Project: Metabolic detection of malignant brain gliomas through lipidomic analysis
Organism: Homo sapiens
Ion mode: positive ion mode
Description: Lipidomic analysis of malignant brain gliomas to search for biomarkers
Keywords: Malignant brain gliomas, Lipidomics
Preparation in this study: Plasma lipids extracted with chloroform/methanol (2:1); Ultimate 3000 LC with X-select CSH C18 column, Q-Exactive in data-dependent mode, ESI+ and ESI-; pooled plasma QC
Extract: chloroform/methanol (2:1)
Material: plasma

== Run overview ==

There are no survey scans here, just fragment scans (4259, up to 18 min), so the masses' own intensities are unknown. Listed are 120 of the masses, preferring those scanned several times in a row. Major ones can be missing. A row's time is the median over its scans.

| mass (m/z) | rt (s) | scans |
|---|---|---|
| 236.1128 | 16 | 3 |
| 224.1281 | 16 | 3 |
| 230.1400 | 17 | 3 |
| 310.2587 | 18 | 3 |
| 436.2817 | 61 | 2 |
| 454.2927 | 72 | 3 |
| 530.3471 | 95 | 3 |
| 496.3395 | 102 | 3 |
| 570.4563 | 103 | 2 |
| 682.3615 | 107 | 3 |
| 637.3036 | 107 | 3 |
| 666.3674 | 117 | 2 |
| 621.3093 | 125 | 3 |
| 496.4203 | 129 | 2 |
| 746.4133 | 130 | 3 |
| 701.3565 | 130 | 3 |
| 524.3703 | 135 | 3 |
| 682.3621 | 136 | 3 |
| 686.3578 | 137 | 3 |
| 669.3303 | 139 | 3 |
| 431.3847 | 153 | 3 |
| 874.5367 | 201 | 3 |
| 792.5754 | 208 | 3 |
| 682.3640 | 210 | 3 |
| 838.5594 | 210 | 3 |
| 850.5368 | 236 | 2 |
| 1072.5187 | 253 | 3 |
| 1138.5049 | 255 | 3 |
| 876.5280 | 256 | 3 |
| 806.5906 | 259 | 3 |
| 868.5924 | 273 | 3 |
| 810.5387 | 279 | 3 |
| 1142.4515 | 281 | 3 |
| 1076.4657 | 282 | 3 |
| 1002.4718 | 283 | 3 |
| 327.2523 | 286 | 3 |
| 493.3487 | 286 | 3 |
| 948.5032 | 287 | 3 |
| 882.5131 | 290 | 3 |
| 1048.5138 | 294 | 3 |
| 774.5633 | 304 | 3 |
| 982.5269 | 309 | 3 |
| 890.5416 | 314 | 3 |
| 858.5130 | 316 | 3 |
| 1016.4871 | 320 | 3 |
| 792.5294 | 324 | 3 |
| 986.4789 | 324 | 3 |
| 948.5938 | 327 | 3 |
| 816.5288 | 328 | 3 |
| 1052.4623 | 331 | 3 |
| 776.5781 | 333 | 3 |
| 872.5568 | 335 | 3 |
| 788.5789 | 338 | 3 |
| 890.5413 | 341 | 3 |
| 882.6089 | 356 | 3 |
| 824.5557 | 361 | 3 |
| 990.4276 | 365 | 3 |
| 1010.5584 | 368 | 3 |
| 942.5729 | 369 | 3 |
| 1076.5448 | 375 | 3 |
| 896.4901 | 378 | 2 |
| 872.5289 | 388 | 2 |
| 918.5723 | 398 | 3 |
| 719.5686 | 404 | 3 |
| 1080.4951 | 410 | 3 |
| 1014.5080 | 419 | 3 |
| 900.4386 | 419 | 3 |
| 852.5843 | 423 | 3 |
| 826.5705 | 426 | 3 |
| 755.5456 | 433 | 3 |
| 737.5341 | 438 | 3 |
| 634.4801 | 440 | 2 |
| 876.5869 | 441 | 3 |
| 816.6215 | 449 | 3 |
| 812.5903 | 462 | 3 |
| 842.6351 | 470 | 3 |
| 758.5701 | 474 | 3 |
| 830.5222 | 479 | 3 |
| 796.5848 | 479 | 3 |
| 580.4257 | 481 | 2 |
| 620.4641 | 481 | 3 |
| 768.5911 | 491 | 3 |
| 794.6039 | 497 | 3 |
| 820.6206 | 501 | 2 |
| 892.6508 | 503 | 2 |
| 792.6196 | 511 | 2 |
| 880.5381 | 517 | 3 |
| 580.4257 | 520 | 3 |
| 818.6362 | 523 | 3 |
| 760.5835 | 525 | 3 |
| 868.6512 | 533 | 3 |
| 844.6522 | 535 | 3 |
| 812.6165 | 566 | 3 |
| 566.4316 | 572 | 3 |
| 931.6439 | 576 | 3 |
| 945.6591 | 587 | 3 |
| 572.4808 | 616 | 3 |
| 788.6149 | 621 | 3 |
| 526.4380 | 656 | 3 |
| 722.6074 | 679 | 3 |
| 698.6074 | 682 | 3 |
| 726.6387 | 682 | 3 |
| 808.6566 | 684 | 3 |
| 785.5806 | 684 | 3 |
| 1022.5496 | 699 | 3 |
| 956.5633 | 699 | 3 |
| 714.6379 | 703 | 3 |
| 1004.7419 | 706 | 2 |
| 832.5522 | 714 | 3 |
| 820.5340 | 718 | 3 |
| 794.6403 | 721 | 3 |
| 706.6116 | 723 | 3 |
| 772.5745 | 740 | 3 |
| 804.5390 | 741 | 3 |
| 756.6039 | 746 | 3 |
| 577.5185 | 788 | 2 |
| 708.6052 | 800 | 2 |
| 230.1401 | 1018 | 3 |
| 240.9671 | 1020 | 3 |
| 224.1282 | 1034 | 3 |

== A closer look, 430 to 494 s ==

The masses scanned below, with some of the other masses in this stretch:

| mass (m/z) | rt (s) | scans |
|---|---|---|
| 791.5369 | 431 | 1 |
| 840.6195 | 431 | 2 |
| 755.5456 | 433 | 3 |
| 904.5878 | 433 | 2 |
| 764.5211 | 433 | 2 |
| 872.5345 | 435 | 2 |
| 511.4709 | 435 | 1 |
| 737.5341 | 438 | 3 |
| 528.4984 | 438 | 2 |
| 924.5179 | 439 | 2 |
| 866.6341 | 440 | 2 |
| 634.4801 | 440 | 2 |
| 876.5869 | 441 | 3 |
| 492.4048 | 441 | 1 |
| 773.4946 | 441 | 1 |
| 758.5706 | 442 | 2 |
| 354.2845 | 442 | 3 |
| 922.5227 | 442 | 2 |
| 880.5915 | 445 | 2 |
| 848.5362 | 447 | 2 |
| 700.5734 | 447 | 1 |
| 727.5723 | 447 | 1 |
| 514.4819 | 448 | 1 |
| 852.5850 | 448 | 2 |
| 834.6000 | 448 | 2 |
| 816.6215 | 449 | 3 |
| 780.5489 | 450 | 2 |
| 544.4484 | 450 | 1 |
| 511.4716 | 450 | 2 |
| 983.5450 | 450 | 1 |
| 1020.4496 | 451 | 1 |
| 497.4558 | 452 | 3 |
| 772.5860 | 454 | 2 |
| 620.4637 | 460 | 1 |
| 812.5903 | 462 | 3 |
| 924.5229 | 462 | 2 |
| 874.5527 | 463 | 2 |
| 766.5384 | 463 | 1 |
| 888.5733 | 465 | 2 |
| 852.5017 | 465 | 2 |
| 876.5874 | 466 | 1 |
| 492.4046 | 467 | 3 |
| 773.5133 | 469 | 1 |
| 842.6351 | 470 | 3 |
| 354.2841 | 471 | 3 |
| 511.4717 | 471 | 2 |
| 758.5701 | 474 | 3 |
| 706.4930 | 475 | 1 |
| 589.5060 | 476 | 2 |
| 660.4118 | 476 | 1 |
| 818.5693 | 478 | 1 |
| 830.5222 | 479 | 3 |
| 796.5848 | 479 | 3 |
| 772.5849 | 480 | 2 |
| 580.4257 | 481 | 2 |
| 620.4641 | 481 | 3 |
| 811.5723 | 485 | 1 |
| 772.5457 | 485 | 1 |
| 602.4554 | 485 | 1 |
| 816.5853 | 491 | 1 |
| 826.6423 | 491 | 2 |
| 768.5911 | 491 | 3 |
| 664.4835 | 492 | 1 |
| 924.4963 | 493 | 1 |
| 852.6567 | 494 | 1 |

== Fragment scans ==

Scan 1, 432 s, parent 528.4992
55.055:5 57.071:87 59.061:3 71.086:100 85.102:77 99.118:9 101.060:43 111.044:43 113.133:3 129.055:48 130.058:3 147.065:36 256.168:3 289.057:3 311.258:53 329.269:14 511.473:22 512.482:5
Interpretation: C32H66NO4+; most likely C32H62O4 as [M+NH4]+. No structure assigned. Class: Fatty Acyls.
Assigned peaks: m/z 511.473 C32H63O4+ (NH3 lost); m/z 329.269 C19H37O4+; m/z 147.065 C6H11O4+; m/z 129.055 C6H9O3+; m/z 111.044 C6H7O2+; m/z 101.060 C5H9O2+; m/z 99.118 C7H15+; m/z 85.102 C6H13+; m/z 71.086 C5H11+; m/z 57.071 C4H9+; m/z 55.055 C4H7+
Chance of each structure for C32H62O4 [M+NH4]+: bis(11-methyldodecyl) hexanedioate, CC(C)CCCCCCCCCCOC(=O)CCCCC(=O)OCCCCCCCCCCC(C)C (0.23); ditridecyl hexanedioate, CCCCCCCCCCCCCOC(=O)CCCCC(=O)OCCCCCCCCCCCCC (0.06); bis(3-butylnonyl) hexanedioate, CCCCCCC(CCCC)CCOC(=O)CCCCC(=O)OCCC(CCCC)CCCCCC (0.05); something else (0.66)

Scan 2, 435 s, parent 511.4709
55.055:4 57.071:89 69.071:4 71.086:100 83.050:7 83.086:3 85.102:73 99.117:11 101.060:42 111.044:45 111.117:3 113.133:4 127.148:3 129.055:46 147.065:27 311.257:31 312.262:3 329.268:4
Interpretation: The ion is C32H63O4+.
Assigned peaks: m/z 311.257 C19H35O3+; m/z 147.065 C6H11O4+; m/z 129.055 C6H9O3+; m/z 111.044 C6H7O2+; m/z 101.060 C5H9O2+; m/z 99.117 C7H15+; m/z 85.102 C6H13+; m/z 83.050 C5H7O+; m/z 71.086 C5H11+; m/z 57.071 C4H9+; m/z 55.055 C4H7+

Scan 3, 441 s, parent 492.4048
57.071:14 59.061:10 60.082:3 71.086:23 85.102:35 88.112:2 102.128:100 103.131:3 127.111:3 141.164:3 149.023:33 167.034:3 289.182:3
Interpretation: The ion is C30H54NO4+. Class: Benzene and substituted derivatives.
Assigned peaks: m/z 149.023 C8H5O3+; m/z 85.102 C6H13+; m/z 71.086 C5H11+; m/z 57.071 C4H9+

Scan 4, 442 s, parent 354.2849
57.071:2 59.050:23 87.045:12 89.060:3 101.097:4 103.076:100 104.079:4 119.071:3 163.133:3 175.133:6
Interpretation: C17H40NO6+; most likely C17H36O6 as [M+NH4]+. No structure assigned. Class: Organooxygen compounds.
Assigned peaks: m/z 175.133 C9H19O3+; m/z 103.076 C5H11O2+; m/z 87.045 C4H7O2+; m/z 59.050 C3H7O+
Chance of each structure for C17H36O6 [M+NH4]+: CCCCOCCOCCOCOCCOCCOCCCC (0.42); something else (0.58)

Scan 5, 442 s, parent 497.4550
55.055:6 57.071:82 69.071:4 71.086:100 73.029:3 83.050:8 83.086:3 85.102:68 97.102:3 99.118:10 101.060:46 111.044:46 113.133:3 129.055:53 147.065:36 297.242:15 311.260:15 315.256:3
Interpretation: The ion is C31H61O4+. Class: Fatty Acyls.
Assigned peaks: m/z 311.260 C19H35O3+; m/z 297.242 C18H33O3+; m/z 147.065 C6H11O4+; m/z 129.055 C6H9O3+; m/z 111.044 C6H7O2+; m/z 101.060 C5H9O2+; m/z 99.118 C7H15+; m/z 85.102 C6H13+; m/z 83.050 C5H7O+; m/z 71.086 C5H11+; m/z 69.071 C5H9+; m/z 57.071 C4H9+; m/z 55.055 C4H7+

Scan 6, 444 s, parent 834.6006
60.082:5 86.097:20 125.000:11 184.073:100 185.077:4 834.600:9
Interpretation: phosphatidylcholine; PC 40:6; C48H84NO8P; [M+H]+.
Assigned peaks: m/z 834.600 precursor; m/z 125.000 C2H6O4P+; m/z 86.097 C5H12N+; m/z 60.082 C3H10N+

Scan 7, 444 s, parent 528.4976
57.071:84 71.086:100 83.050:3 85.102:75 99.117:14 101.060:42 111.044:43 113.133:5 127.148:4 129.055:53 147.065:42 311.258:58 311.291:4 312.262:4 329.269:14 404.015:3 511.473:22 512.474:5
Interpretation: C32H66NO4+; most likely C32H62O4 as [M+NH4]+. No structure assigned. Class: Fatty Acyls.
Assigned peaks: m/z 511.473 C32H63O4+ (NH3 lost); m/z 329.269 C19H37O4+; m/z 147.065 C6H11O4+; m/z 129.055 C6H9O3+; m/z 113.133 C8H17+; m/z 111.044 C6H7O2+; m/z 101.060 C5H9O2+; m/z 99.117 C7H15+; m/z 85.102 C6H13+; m/z 71.086 C5H11+; m/z 57.071 C4H9+
Chance of each structure for C32H62O4 [M+NH4]+: bis(11-methyldodecyl) hexanedioate, CC(C)CCCCCCCCCCOC(=O)CCCCC(=O)OCCCCCCCCCCC(C)C (0.23); ditridecyl hexanedioate, CCCCCCCCCCCCCOC(=O)CCCCC(=O)OCCCCCCCCCCCCC (0.06); bis(3-butylnonyl) hexanedioate, CCCCCCC(CCCC)CCOC(=O)CCCCC(=O)OCCC(CCCC)CCCCCC (0.05); something else (0.66)

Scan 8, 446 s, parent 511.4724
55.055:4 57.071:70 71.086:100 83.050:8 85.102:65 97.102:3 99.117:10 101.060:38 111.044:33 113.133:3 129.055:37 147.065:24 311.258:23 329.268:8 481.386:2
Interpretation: The ion is C32H63O4+. Class: Fatty Acyls.
Assigned peaks: m/z 329.268 C19H37O4+; m/z 311.258 C19H35O3+; m/z 147.065 C6H11O4+; m/z 129.055 C6H9O3+; m/z 111.044 C6H7O2+; m/z 101.060 C5H9O2+; m/z 99.117 C7H15+; m/z 85.102 C6H13+; m/z 83.050 C5H7O+; m/z 71.086 C5H11+; m/z 57.071 C4H9+

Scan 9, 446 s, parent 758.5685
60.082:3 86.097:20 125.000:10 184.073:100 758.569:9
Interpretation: [M+H]+ of PC 34:2, C42H80NO8P (rule-based lipid annotation). Only the total of carbons and double bonds is known.
Assigned peaks: m/z 758.569 precursor; m/z 125.000 C2H6O4P+; m/z 86.097 C5H12N+

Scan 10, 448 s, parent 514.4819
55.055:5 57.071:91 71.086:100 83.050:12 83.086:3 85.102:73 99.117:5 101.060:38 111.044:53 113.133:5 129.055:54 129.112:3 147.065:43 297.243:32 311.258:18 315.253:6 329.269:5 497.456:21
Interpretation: C31H64NO4+; most likely C31H60O4 as [M+NH4]+. No structure assigned. Class: Fatty Acyls.
Assigned peaks: m/z 497.456 C31H61O4+ (NH3 lost); m/z 329.269 C19H37O4+; m/z 315.253 C18H35O4+; m/z 147.065 C6H11O4+; m/z 129.055 C6H9O3+; m/z 113.133 C8H17+; m/z 111.044 C6H7O2+; m/z 101.060 C5H9O2+; m/z 99.117 C7H15+; m/z 85.102 C6H13+; m/z 83.050 C5H7O+; m/z 71.086 C5H11+; m/z 57.071 C4H9+; m/z 55.055 C4H7+
Chance of each structure for C31H60O4 [M+NH4]+: 1-O-dodecyl 6-O-tridecyl hexanedioate, CCCCCCCCCCCCCOC(=O)CCCCC(=O)OCCCCCCCCCCCC (0.11); CC(C)CCCCCCCCCCOC(=O)CCCCC(=O)OCCCCCCCCCC(C)C (in silico) (0.04); something else (0.85)

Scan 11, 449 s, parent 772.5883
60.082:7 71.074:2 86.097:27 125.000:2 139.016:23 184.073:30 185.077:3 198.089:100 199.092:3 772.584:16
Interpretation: The ion is C43H83NO8P+. Class: Glycerophospholipids.
Assigned peaks: m/z 772.584 precursor; m/z 198.089 C6H17NO4P+; m/z 139.016 C3H8O4P+; m/z 86.097 C5H12N+; m/z 60.082 C3H10N+
Chance of each structure for C43H83NO8P [M]+: CCCCCC=CCC=CCCCCCCCC(=O)OC(COC(=O)CCCCCCCCCCCCCCC)COP(=O)(OC)OCC[N+](C)(C)C (in silico) (0.16); something else (0.84)

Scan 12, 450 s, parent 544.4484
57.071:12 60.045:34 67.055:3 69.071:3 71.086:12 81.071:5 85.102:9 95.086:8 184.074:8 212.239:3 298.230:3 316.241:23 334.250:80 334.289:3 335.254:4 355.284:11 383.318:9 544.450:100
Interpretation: Level 4: C31H63NO4P+.
Assigned peaks: m/z 544.450 precursor; m/z 334.250 C17H37NO3P+; m/z 95.086 C7H11+; m/z 85.102 C6H13+; m/z 81.071 C6H9+; m/z 71.086 C5H11+; m/z 69.071 C5H9+; m/z 67.055 C5H7+; m/z 60.045 C2H6NO+; m/z 57.071 C4H9+

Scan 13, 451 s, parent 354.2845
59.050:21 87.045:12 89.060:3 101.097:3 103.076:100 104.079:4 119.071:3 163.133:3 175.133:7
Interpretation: C17H40NO6+; most likely C17H36O6 as [M+NH4]+. No structure assigned.
Assigned peaks: m/z 175.133 C9H19O3+; m/z 103.076 C5H11O2+; m/z 87.045 C4H7O2+; m/z 59.050 C3H7O+
Chance of each structure for C17H36O6 [M+NH4]+: CCCCOCCOCCOCOCCOCCOCCCC (0.42); something else (0.58)

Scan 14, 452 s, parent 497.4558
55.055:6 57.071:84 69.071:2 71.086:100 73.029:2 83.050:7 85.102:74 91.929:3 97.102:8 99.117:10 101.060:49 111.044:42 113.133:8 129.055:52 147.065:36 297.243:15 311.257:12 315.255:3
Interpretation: The ion is C31H61O4+.
Assigned peaks: m/z 311.257 C19H35O3+; m/z 297.243 C18H33O3+; m/z 147.065 C6H11O4+; m/z 129.055 C6H9O3+; m/z 113.133 C8H17+; m/z 111.044 C6H7O2+; m/z 101.060 C5H9O2+; m/z 99.117 C7H15+; m/z 97.102 C7H13+; m/z 85.102 C6H13+; m/z 83.050 C5H7O+; m/z 71.086 C5H11+; m/z 57.071 C4H9+; m/z 55.055 C4H7+

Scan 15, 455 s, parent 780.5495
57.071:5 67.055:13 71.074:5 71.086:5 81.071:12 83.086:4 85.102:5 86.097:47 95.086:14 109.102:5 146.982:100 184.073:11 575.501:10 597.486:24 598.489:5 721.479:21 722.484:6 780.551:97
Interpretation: The ion is C42H80NNaO8P+. Class: Glycerophospholipids.
Assigned peaks: m/z 780.551 precursor; m/z 721.479 C39H71NaO8P+ (C3H9N lost); m/z 146.982 C2H5NaO4P+; m/z 109.102 C8H13+; m/z 95.086 C7H11+; m/z 86.097 C5H12N+; m/z 85.102 C6H13+; m/z 83.086 C6H11+; m/z 81.071 C6H9+; m/z 71.086 C5H11+; m/z 67.055 C5H7+; m/z 57.071 C4H9+

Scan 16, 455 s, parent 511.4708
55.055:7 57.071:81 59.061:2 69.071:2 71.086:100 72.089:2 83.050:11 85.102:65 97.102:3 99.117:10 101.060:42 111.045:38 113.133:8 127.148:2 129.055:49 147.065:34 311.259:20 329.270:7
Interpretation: The ion is C32H63O4+. Class: Fatty Acyls.
Assigned peaks: m/z 329.270 C19H37O4+; m/z 311.259 C19H35O3+; m/z 147.065 C6H11O4+; m/z 129.055 C6H9O3+; m/z 113.133 C8H17+; m/z 111.045 C6H7O2+; m/z 101.060 C5H9O2+; m/z 99.117 C7H15+; m/z 85.102 C6H13+; m/z 83.050 C5H7O+; m/z 71.086 C5H11+; m/z 57.071 C4H9+; m/z 55.055 C4H7+

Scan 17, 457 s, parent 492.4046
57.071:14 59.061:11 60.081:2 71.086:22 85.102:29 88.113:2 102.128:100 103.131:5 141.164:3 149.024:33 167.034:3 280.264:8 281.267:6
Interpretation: The ion is C30H54NO4+. Class: Benzene and substituted derivatives.
Assigned peaks: m/z 280.264 C18H34NO+; m/z 149.024 C8H5O3+; m/z 85.102 C6H13+; m/z 71.086 C5H11+; m/z 57.071 C4H9+

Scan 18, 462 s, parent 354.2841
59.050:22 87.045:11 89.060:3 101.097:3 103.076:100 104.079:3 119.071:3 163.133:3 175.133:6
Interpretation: C17H40NO6+; most likely C17H36O6 as [M+NH4]+. No structure assigned. Class: Organooxygen compounds.
Assigned peaks: m/z 175.133 C9H19O3+; m/z 103.076 C5H11O2+; m/z 87.045 C4H7O2+; m/z 59.050 C3H7O+
Chance of each structure for C17H36O6 [M+NH4]+: CCCCOCCOCCOCOCCOCCOCCCC (0.42); something else (0.58)

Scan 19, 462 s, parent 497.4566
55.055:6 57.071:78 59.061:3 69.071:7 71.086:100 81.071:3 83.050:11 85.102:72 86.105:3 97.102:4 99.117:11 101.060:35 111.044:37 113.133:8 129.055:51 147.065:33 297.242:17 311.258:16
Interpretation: The ion is C31H61O4+. Class: Fatty Acyls.
Assigned peaks: m/z 311.258 C19H35O3+; m/z 297.242 C18H33O3+; m/z 147.065 C6H11O4+; m/z 129.055 C6H9O3+; m/z 113.133 C8H17+; m/z 111.044 C6H7O2+; m/z 101.060 C5H9O2+; m/z 99.117 C7H15+; m/z 85.102 C6H13+; m/z 83.050 C5H7O+; m/z 71.086 C5H11+; m/z 69.071 C5H9+; m/z 57.071 C4H9+; m/z 55.055 C4H7+

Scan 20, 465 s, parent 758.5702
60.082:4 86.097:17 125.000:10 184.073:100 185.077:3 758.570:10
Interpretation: [M+H]+ of PC 34:2, C42H80NO8P (rule-based lipid annotation). Only the total of carbons and double bonds is known.
Assigned peaks: m/z 758.570 precursor; m/z 125.000 C2H6O4P+; m/z 86.097 C5H12N+

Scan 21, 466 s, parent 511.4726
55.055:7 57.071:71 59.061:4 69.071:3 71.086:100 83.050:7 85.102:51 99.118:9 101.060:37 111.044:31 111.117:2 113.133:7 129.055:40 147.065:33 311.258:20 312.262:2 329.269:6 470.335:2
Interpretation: The ion is C32H63O4+. Class: Fatty Acyls.
Assigned peaks: m/z 329.269 C19H37O4+; m/z 311.258 C19H35O3+; m/z 147.065 C6H11O4+; m/z 129.055 C6H9O3+; m/z 113.133 C8H17+; m/z 111.044 C6H7O2+; m/z 101.060 C5H9O2+; m/z 99.118 C7H15+; m/z 85.102 C6H13+; m/z 83.050 C5H7O+; m/z 71.086 C5H11+; m/z 57.071 C4H9+; m/z 55.055 C4H7+

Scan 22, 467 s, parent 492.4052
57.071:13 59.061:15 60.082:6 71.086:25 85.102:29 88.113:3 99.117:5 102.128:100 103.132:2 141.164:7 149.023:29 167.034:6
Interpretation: The ion is C30H54NO4+. Class: Benzene and substituted derivatives.
Assigned peaks: m/z 167.034 C8H7O4+; m/z 149.023 C8H5O3+; m/z 141.164 C10H21+; m/z 99.117 C7H15+; m/z 85.102 C6H13+; m/z 71.086 C5H11+; m/z 57.071 C4H9+

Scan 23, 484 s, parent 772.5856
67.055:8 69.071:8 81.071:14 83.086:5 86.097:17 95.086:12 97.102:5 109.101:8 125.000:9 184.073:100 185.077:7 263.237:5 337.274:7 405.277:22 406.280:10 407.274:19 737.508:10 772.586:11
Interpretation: Best ion formula, uncertain: C43H83NO8P+. Class: Glycerophospholipids.
Assigned peaks: m/z 772.586 precursor; m/z 405.277 C21H42O5P+; m/z 337.274 C21H37O3+; m/z 263.237 C18H31O+; m/z 125.000 C2H6O4P+; m/z 109.101 C8H13+; m/z 97.102 C7H13+; m/z 95.086 C7H11+; m/z 86.097 C5H12N+; m/z 83.086 C6H11+; m/z 81.071 C6H9+; m/z 69.071 C5H9+; m/z 67.055 C5H7+

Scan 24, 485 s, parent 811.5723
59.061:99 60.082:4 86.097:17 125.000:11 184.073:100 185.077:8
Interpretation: Best ion formula, uncertain: C45H81NO9P+.

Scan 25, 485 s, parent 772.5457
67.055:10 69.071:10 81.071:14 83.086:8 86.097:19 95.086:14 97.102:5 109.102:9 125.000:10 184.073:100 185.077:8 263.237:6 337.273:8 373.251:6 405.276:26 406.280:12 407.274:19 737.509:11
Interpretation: Probably PC 34:3;O, C42H78NO9P, as [M+H]+. This scan alone may not settle the call.
Assigned peaks: m/z 737.509 C42H74O8P+ (H2O + NH3 lost); m/z 405.276 C21H42O5P+; m/z 337.273 C21H37O3+; m/z 263.237 C18H31O+; m/z 125.000 C2H6O4P+; m/z 109.102 C8H13+; m/z 97.102 C7H13+; m/z 95.086 C7H11+; m/z 86.097 C5H12N+; m/z 83.086 C6H11+; m/z 81.071 C6H9+; m/z 69.071 C5H9+; m/z 67.055 C5H7+

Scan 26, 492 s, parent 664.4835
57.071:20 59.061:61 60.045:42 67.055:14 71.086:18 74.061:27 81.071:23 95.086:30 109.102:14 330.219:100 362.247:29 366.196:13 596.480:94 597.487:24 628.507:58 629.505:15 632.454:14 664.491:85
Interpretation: Precursor loses HCl to 628.507. Low-mass fragments fit 109.102 C8H13+, 95.086 C7H11+, 81.071 C6H9+, 74.061 C3H8NO+, 71.086 C5H11+, 67.055 C5H7+, 60.045 C2H6NO+, 59.061 C2H7N2+, 57.071 C4H9+. Candidate ion formulas, none certain: C37H66N3O7+, score 0.10. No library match.

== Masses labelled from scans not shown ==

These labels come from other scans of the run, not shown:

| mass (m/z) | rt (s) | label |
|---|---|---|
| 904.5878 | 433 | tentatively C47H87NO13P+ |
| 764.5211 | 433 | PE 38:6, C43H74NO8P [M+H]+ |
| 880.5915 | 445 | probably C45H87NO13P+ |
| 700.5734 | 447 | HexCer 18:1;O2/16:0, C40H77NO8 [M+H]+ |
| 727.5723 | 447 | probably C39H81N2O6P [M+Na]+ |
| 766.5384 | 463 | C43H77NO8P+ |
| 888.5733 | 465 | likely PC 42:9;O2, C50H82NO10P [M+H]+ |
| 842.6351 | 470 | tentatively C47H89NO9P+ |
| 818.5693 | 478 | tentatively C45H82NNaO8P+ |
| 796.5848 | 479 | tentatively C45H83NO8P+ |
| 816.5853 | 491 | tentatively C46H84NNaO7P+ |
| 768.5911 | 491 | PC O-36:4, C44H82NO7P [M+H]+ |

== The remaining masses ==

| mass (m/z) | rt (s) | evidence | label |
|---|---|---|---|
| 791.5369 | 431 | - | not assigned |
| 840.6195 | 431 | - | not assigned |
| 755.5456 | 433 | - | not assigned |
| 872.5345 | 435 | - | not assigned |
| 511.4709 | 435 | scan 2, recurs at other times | C32H63O4+ (perhaps background, or a peak's tail) |
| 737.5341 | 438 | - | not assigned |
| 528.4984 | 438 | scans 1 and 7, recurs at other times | probably C32H62O4 [M+NH4]+ (perhaps background, or a peak's tail) |
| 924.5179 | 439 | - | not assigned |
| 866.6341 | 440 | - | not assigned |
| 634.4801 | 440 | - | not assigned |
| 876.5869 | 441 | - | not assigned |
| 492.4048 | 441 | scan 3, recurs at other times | C30H54NO4+ (perhaps background, or a peak's tail) |
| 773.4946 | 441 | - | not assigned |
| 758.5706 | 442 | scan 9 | PC 34:2, C42H80NO8P [M+H]+ |
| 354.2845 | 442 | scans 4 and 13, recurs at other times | probably C17H36O6 [M+NH4]+ (perhaps background, or a peak's tail) |
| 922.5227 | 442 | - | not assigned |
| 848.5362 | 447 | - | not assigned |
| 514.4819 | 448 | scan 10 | probably C31H60O4 [M+NH4]+ |
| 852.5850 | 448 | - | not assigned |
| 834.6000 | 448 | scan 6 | PC 40:6, C48H84NO8P [M+H]+ |
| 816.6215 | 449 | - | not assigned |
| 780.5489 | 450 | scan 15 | C42H80NNaO8P+ |
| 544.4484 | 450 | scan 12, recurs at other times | C31H63NO4P+ (perhaps background, or a peak's tail) |
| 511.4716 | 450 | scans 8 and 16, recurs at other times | C32H63O4+ (perhaps background, or a peak's tail) |
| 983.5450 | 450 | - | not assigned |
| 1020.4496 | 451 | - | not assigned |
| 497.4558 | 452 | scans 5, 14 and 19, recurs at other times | C31H61O4+ (perhaps background, or a peak's tail) |
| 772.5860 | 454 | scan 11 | C43H83NO8P+ |
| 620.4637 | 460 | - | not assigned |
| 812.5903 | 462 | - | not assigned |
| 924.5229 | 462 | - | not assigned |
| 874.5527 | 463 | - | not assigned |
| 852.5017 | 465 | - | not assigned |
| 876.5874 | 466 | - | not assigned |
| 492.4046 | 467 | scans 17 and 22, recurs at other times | C30H54NO4+ (perhaps background, or a peak's tail) |
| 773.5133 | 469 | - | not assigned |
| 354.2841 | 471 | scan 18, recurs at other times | probably C17H36O6 [M+NH4]+ (perhaps background, or a peak's tail) |
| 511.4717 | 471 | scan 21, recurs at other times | C32H63O4+ (perhaps background, or a peak's tail) |
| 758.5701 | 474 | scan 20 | PC 34:2, C42H80NO8P [M+H]+ |
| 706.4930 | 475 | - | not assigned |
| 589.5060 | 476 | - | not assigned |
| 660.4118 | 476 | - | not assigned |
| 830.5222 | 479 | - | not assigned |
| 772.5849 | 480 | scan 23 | tentatively C43H83NO8P+ |
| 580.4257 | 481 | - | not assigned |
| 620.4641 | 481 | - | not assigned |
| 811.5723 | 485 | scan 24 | perhaps an isotope peak of C45H81NO9P+ |
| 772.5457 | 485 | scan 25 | likely PC 34:3;O, C42H78NO9P [M+H]+ |
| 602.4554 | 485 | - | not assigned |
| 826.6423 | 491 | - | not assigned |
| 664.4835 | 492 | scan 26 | not assigned |
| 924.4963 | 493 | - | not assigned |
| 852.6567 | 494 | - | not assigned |